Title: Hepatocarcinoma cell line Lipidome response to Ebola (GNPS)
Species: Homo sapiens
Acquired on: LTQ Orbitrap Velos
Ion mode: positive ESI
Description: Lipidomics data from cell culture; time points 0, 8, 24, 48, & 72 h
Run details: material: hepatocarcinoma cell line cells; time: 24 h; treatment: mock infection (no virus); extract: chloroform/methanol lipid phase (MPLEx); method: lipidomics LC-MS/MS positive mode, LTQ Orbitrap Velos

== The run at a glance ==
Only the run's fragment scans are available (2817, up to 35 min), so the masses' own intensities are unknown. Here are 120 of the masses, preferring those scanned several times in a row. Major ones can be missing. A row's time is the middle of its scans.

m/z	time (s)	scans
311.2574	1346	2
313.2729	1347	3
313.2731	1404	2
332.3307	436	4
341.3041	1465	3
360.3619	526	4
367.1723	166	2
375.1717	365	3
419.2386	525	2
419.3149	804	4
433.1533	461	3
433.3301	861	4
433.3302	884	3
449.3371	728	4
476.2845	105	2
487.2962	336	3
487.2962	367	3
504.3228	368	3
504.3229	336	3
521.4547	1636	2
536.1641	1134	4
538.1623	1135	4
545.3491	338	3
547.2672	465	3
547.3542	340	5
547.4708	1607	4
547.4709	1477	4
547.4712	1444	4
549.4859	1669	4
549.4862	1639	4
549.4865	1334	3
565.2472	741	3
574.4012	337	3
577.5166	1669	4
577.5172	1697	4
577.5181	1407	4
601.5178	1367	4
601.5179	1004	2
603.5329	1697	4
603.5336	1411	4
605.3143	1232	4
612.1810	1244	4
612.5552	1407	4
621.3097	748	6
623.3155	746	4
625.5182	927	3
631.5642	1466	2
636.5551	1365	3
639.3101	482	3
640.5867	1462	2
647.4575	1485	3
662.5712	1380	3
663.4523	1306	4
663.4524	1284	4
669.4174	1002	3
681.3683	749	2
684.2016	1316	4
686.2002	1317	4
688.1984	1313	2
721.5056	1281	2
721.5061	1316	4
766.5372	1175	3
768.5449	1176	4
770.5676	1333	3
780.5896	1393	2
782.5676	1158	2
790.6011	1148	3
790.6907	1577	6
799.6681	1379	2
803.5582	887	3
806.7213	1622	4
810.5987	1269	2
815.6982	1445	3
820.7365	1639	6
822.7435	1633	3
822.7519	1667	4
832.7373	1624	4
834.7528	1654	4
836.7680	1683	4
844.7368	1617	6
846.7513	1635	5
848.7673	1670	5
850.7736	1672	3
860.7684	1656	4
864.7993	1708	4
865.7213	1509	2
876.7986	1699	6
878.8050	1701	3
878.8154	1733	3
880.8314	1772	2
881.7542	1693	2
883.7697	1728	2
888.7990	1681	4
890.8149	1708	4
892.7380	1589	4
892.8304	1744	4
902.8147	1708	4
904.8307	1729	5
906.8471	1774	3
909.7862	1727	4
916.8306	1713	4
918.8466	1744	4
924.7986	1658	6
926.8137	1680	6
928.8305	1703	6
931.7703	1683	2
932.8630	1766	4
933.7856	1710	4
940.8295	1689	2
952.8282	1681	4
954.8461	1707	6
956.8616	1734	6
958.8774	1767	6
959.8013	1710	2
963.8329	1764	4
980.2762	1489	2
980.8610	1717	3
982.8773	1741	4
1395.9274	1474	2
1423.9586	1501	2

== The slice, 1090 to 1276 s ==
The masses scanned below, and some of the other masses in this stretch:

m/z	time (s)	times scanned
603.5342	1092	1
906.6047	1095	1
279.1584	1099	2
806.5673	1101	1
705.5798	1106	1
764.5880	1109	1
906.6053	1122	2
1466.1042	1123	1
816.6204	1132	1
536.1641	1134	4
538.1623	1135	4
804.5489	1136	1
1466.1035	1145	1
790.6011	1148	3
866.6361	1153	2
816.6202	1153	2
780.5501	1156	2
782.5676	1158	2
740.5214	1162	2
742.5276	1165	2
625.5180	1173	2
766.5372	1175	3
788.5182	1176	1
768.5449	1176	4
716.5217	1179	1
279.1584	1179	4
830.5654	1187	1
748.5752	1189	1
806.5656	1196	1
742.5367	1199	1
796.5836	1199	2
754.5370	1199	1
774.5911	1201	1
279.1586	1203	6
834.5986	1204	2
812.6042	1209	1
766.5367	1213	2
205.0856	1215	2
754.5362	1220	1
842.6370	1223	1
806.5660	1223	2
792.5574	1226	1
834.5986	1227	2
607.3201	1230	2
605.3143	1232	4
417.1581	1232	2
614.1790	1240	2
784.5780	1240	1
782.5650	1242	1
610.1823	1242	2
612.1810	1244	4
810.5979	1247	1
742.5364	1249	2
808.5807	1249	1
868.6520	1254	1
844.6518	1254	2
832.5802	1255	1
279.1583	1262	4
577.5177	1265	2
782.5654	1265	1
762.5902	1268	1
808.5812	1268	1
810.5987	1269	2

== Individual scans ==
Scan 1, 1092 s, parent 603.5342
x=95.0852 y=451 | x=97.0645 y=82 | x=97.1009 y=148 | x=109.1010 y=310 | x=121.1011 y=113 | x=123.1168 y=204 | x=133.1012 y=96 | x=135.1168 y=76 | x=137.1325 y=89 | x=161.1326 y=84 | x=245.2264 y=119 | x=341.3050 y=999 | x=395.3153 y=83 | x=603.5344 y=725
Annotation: Best ion formula, uncertain: C39H71O4+.
Assigned peaks:
  95.0852: C7H11+
  97.0645: C6H9O+
  97.1009: C7H13+
  109.1010: C8H13+
  121.1011: C9H13+
  123.1168: C9H15+
  133.1012: C10H13+
  135.1168: C10H15+
  137.1325: C10H17+
  161.1326: C12H17+
  245.2264: C18H29+
  341.3050: C21H41O3+
  395.3153: C24H43O4+
  603.5344: C39H71O4+ (precursor)

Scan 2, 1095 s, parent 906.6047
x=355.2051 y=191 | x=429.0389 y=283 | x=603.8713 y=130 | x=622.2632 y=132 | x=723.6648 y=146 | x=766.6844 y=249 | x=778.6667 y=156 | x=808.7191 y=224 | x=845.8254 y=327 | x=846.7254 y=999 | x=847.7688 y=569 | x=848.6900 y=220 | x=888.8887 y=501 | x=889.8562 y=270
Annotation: Best ion formula, uncertain: C47H89NO13P+. Much of the strong signal is not assigned to this ion.

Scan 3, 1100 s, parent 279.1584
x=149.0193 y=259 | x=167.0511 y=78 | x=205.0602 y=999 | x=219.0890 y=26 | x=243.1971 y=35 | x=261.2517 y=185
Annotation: Composition C16H23O4+; not identified further. A better scan would help confirm this. Much of the strong signal is not assigned to this ion.

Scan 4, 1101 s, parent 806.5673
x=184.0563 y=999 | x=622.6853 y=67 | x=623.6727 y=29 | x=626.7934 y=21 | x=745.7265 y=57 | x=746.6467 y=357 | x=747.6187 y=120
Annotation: Best ion formula, uncertain: C46H81NO8P+. A better scan would help confirm this.

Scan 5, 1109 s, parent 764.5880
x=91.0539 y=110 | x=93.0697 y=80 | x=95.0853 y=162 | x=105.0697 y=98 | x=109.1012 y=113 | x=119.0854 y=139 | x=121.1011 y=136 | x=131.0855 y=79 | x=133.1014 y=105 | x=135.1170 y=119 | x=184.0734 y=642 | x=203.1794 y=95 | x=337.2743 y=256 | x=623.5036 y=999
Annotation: Low-mass fragments fit 135.1170 C10H15+, 133.1014 C10H13+, 131.0855 C10H11+, 121.1011 C9H13+, 119.0854 C9H11+, 109.1012 C8H13+, 105.0697 C8H9+, 95.0853 C7H11+, 93.0697 C7H9+, 91.0539 C7H7+. No formula scored well. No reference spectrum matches.

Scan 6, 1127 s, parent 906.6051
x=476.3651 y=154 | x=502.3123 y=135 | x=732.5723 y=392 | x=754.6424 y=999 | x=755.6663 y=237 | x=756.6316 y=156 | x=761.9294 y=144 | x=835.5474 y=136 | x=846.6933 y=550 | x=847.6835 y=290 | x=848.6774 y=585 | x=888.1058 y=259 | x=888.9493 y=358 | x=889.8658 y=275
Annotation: Best ion formula, uncertain: C47H89NO13P+. A better scan would help confirm this.

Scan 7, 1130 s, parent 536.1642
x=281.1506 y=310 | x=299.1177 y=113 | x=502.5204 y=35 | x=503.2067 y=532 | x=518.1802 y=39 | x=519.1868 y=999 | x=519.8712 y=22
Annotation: Reads as siloxane background ion. A better scan would help confirm this. Confidence 0.93.

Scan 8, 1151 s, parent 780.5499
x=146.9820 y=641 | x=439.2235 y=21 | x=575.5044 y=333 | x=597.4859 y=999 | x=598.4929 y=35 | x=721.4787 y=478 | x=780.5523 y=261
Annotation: Likely formula C42H80NO8P ([M+Na]+, ion C42H80NNaO8P+). Confidence 0.83. Class: Glycerophospholipids.
Assigned peaks:
  146.9820: C2H5NaO4P+
  575.5044: C37H67O4+
  721.4787: C39H71NaO8P+
  780.5523: C42H80NNaO8P+ (precursor)

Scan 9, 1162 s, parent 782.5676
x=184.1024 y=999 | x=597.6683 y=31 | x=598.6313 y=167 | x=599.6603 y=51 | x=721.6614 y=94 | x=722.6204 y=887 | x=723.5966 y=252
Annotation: Best ion formula, uncertain: C44H81NO8P+. A better scan would help confirm this.

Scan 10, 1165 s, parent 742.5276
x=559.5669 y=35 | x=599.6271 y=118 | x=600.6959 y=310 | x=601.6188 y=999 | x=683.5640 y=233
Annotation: Composition C41H75NO8P+; not identified further. The selected precursor is its M+2 isotope peak.

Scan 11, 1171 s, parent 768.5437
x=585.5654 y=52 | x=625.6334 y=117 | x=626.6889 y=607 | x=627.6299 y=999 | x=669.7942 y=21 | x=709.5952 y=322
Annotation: Composition C43H77NO8P+; not identified further. The selected precursor is its M+2 isotope peak.

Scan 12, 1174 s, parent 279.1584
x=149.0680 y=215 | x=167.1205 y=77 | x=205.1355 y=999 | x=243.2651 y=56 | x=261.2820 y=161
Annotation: Composition C16H23O4+; not identified further. A better scan would help confirm this. Much of the strong signal is not assigned to this ion.

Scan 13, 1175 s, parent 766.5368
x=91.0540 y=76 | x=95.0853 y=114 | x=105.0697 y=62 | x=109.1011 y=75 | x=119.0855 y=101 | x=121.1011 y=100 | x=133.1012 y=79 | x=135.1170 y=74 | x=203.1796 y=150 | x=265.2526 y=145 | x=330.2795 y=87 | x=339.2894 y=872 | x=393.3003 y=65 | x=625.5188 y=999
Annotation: phosphatidylethanolamine; PE 38:5; C43H76NO8P; [M+H]+.
Assigned peaks:
  91.0540: C7H7+
  95.0853: C7H11+
  105.0697: C8H9+
  109.1011: C8H13+
  119.0855: C9H11+
  121.1011: C9H13+
  133.1012: C10H13+
  135.1170: C10H15+
  203.1796: C15H23+
  265.2526: C18H33O+
  330.2795: C22H36NO+
  339.2894: C21H39O3+
  393.3003: C24H41O4+
  625.5188: C41H69O4+

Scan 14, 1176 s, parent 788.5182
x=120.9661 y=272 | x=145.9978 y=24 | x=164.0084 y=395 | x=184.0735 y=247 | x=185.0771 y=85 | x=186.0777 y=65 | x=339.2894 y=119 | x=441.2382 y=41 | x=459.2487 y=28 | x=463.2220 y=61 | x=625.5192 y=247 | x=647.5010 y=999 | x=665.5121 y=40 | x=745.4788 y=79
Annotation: Appears at about the same time as scan 13, and together they fit one molecule, C43H76NO8P, as [M+H]+ there and [M+Na]+ here. That would make the ion C43H76NNaO8P+.
Assigned peaks:
  164.0084: C2H8NNaO4P+
  339.2894: C21H39O3+
  441.2382: C21H39NaO6P+
  463.2220: C23H37NaO6P+
  625.5192: C41H69O4+
  745.4788: C41H71NaO8P+

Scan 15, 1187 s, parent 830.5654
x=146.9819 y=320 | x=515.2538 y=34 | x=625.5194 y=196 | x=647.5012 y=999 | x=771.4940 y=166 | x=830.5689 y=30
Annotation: Likely formula C46H82NO8P ([M+Na]+, ion C46H82NNaO8P+). Confidence 0.78. Class: Glycerophospholipids.
Assigned peaks:
  146.9819: C2H5NaO4P+
  625.5194: C41H69O4+
  771.4940: C43H73NaO8P+
  830.5689: C46H82NNaO8P+ (precursor)

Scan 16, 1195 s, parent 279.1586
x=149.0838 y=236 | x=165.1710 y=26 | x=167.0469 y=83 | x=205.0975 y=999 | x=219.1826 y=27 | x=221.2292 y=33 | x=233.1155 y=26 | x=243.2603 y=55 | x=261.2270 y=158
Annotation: Composition C16H23O4+; not identified further. A better scan would help confirm this. Much of the strong signal is not assigned to this ion.

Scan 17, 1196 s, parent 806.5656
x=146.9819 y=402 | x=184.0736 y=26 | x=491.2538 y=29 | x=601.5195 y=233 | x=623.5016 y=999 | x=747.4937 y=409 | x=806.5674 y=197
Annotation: Best ion formula, uncertain: C44H82NNaO8P+. Confidence 0.73. Class: Glycerophospholipids. A better scan would help confirm this.
Assigned peaks:
  146.9819: C2H5NaO4P+
  601.5195: C39H69O4+
  747.4937: C41H73NaO8P+
  806.5674: C44H82NNaO8P+ (precursor)

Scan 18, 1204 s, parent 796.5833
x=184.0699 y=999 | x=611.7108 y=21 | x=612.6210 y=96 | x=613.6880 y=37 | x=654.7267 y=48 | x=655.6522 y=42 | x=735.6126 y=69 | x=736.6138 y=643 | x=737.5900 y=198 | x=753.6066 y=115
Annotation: Composition C45H83NO8P+; not identified further.

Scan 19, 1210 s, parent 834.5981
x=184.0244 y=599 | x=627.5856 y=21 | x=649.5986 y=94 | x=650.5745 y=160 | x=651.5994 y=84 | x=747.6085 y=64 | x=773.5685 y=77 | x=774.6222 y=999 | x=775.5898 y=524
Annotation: Best ion formula, uncertain: C48H85NO8P+. Confidence 0.79. Class: Glycerophospholipids. A better scan would help confirm this.
Assigned peaks:
  184.0244: C7H6NO5+
  775.5898: C46H82NO6P+•

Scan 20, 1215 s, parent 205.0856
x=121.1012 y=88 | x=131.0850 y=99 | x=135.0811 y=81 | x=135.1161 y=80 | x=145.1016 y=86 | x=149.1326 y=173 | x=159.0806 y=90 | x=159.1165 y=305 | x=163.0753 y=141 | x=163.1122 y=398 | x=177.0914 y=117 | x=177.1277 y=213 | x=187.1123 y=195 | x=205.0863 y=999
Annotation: Best ion formula, uncertain: C12H13O3+. The call may need more than this one scan.

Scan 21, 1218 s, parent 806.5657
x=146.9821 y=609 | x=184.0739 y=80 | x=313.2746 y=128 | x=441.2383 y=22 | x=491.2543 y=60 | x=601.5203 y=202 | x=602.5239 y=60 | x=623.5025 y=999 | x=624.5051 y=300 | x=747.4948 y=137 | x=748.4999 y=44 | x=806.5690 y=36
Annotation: Best ion formula, uncertain: C44H82NNaO8P+. Confidence 0.74. Class: Glycerophospholipids.
Assigned peaks:
  146.9821: C2H5NaO4P+
  313.2746: C19H37O3+
  491.2543: C25H41NaO6P+
  601.5203: C39H69O4+
  747.4948: C41H73NaO8P+
  806.5690: C44H82NNaO8P+ (precursor)

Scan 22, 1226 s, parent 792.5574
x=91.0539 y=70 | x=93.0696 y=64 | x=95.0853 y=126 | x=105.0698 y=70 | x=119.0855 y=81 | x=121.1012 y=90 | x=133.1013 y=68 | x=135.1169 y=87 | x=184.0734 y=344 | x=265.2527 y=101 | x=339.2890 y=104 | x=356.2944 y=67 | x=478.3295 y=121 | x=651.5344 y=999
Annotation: Low-mass fragments fit 135.1169 C10H15+, 133.1013 C10H13+, 121.1012 C9H13+, 119.0855 C9H11+, 105.0698 C8H9+, 95.0853 C7H11+, 93.0696 C7H9+, 91.0539 C7H7+. No formula scored well. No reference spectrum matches.

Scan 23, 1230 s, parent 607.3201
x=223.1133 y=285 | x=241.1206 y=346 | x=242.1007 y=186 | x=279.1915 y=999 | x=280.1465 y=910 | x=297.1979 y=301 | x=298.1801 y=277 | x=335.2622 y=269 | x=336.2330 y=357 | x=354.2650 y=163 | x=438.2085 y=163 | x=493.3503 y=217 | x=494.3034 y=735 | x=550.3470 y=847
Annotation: Best ion formula, uncertain: C33H51O6P2+. The selected precursor is its M+2 isotope peak.

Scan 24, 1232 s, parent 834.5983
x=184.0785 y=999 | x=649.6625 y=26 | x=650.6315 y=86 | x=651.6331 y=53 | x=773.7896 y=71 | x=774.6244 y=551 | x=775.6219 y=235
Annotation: Best ion formula, uncertain: C48H85NO8P+. A better scan would help confirm this. Much of the strong signal is not assigned to this ion.

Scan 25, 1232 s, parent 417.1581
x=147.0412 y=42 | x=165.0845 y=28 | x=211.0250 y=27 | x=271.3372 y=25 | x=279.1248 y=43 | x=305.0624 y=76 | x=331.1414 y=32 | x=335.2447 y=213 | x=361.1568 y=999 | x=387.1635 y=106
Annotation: Composition C19H31O6P2+; not identified further. A better scan would help confirm this. Much of the strong signal is not assigned to this ion.

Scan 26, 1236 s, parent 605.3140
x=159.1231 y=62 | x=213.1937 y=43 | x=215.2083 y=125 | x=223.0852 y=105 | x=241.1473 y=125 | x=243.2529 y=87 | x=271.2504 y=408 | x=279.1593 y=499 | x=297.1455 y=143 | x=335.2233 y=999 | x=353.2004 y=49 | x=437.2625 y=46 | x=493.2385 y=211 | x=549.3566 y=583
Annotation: Composition C33H51O6P2+; not identified further. A better scan would help confirm this.

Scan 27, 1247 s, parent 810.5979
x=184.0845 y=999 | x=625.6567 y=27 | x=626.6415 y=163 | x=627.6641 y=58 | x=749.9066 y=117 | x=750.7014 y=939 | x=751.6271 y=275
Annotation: Best ion formula, uncertain: C46H85NO8P+. A better scan would help confirm this.

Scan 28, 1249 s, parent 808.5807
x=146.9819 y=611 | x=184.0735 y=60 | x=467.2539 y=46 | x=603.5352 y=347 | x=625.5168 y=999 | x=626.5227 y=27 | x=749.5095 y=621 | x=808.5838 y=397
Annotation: Composition C44H84NNaO8P+; not identified further. Confidence 0.95. Class: Glycerophospholipids.
Assigned peaks:
  146.9819: C2H5NaO4P+
  467.2539: C23H41NaO6P+
  603.5352: C39H71O4+
  749.5095: C41H75NaO8P+
  808.5838: C44H84NNaO8P+ (precursor)

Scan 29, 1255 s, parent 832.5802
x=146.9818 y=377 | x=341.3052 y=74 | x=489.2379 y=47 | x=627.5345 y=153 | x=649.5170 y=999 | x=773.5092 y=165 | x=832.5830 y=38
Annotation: Tentatively the lipid PC 38:4 (C46H84NO8P, [M+Na]+). Confidence 0.50.
Assigned peaks:
  146.9818: C2H5NaO4P+
  341.3052: C21H41O3+
  489.2379: C25H39NaO6P+
  627.5345: C41H71O4+
  773.5092: C43H75NaO8P+
  832.5830: C46H84NNaO8P+ (precursor)

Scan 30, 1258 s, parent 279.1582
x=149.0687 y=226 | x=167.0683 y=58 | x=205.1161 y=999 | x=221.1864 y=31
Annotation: Best ion formula, uncertain: C16H23O4+. A better scan would help confirm this. Much of the strong signal is not assigned to this ion.

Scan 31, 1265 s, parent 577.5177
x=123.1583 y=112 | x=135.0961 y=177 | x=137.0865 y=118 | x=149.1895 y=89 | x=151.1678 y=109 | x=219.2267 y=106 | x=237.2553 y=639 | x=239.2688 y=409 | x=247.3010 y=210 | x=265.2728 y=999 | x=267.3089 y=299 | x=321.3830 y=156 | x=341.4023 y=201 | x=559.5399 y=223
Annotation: Composition C37H69O4+; not identified further. A better scan would help confirm this. Much of the strong signal is not assigned to this ion.

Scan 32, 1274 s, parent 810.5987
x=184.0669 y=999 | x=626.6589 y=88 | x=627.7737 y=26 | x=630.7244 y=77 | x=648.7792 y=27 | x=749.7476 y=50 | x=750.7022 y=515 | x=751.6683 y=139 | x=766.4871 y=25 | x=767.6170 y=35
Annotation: Best ion formula, uncertain: C46H85NO8P+. Much of the strong signal is not assigned to this ion.

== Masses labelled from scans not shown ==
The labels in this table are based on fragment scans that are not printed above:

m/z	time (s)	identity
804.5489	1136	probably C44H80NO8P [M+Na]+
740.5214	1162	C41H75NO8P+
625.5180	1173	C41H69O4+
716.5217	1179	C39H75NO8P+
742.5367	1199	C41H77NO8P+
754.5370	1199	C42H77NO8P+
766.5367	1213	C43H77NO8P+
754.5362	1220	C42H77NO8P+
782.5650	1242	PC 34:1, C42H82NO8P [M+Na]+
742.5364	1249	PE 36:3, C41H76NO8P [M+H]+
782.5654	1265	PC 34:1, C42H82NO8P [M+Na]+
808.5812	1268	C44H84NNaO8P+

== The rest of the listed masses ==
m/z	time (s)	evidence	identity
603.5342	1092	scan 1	tentatively C39H71O4+
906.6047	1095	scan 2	tentatively C47H89NO13P+ (the spectrum may be mixed)
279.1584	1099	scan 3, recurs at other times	probably C16H23O4+ (the spectrum may be mixed) (perhaps background, or a peak's tail)
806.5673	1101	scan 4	tentatively C46H81NO8P+
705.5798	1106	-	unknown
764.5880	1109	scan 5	unknown
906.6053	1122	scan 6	tentatively C47H89NO13P+
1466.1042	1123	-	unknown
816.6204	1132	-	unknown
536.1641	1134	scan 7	probably a siloxane background ion
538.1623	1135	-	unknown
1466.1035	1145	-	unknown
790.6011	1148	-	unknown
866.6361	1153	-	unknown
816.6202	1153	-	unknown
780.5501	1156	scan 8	probably C42H80NO8P [M+Na]+
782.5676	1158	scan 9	tentatively C44H81NO8P+
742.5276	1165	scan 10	perhaps an isotope peak of C41H75NO8P+
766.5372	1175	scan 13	PE 38:5, C43H76NO8P [M+H]+
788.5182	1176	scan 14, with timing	probably [M+Na]+ of the molecule that gives 766.5372 (PE 38:5)
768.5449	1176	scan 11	perhaps an isotope peak of C43H77NO8P+
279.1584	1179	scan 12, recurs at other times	probably C16H23O4+ (the spectrum may be mixed) (perhaps background, or a peak's tail)
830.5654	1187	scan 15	probably C46H82NO8P [M+Na]+
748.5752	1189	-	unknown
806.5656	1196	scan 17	tentatively C44H82NNaO8P+
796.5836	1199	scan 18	probably C45H83NO8P+
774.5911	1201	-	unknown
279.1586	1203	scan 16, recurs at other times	probably C16H23O4+ (the spectrum may be mixed) (perhaps background, or a peak's tail)
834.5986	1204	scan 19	tentatively C48H85NO8P+
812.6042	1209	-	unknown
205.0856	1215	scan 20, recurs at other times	tentatively C12H13O3+ (perhaps background, or a peak's tail)
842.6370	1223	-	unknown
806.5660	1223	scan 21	tentatively C44H82NNaO8P+
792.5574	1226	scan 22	unknown
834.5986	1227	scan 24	tentatively C48H85NO8P+ (the spectrum may be mixed)
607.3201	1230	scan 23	perhaps an isotope peak of C33H51O6P2+
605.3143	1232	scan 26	probably C33H51O6P2+
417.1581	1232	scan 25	probably C19H31O6P2+ (the spectrum may be mixed)
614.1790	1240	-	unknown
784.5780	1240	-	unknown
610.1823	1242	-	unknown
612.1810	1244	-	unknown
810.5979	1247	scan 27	tentatively C46H85NO8P+
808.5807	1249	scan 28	C44H84NNaO8P+
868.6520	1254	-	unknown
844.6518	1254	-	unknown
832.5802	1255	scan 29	tentatively PC 38:4, C46H84NO8P [M+Na]+
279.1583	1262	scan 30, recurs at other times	tentatively C16H23O4+ (the spectrum may be mixed) (perhaps background, or a peak's tail)
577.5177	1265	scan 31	probably C37H69O4+ (the spectrum may be mixed)
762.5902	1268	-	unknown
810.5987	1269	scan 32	tentatively C46H85NO8P+ (the spectrum may be mixed)

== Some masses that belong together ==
- At 1175 s, 2 masses probably come from one molecule, PE 38:5 (C43H76NO8P): 766.5372 [M+H]+ and 788.5182 [M+Na]+.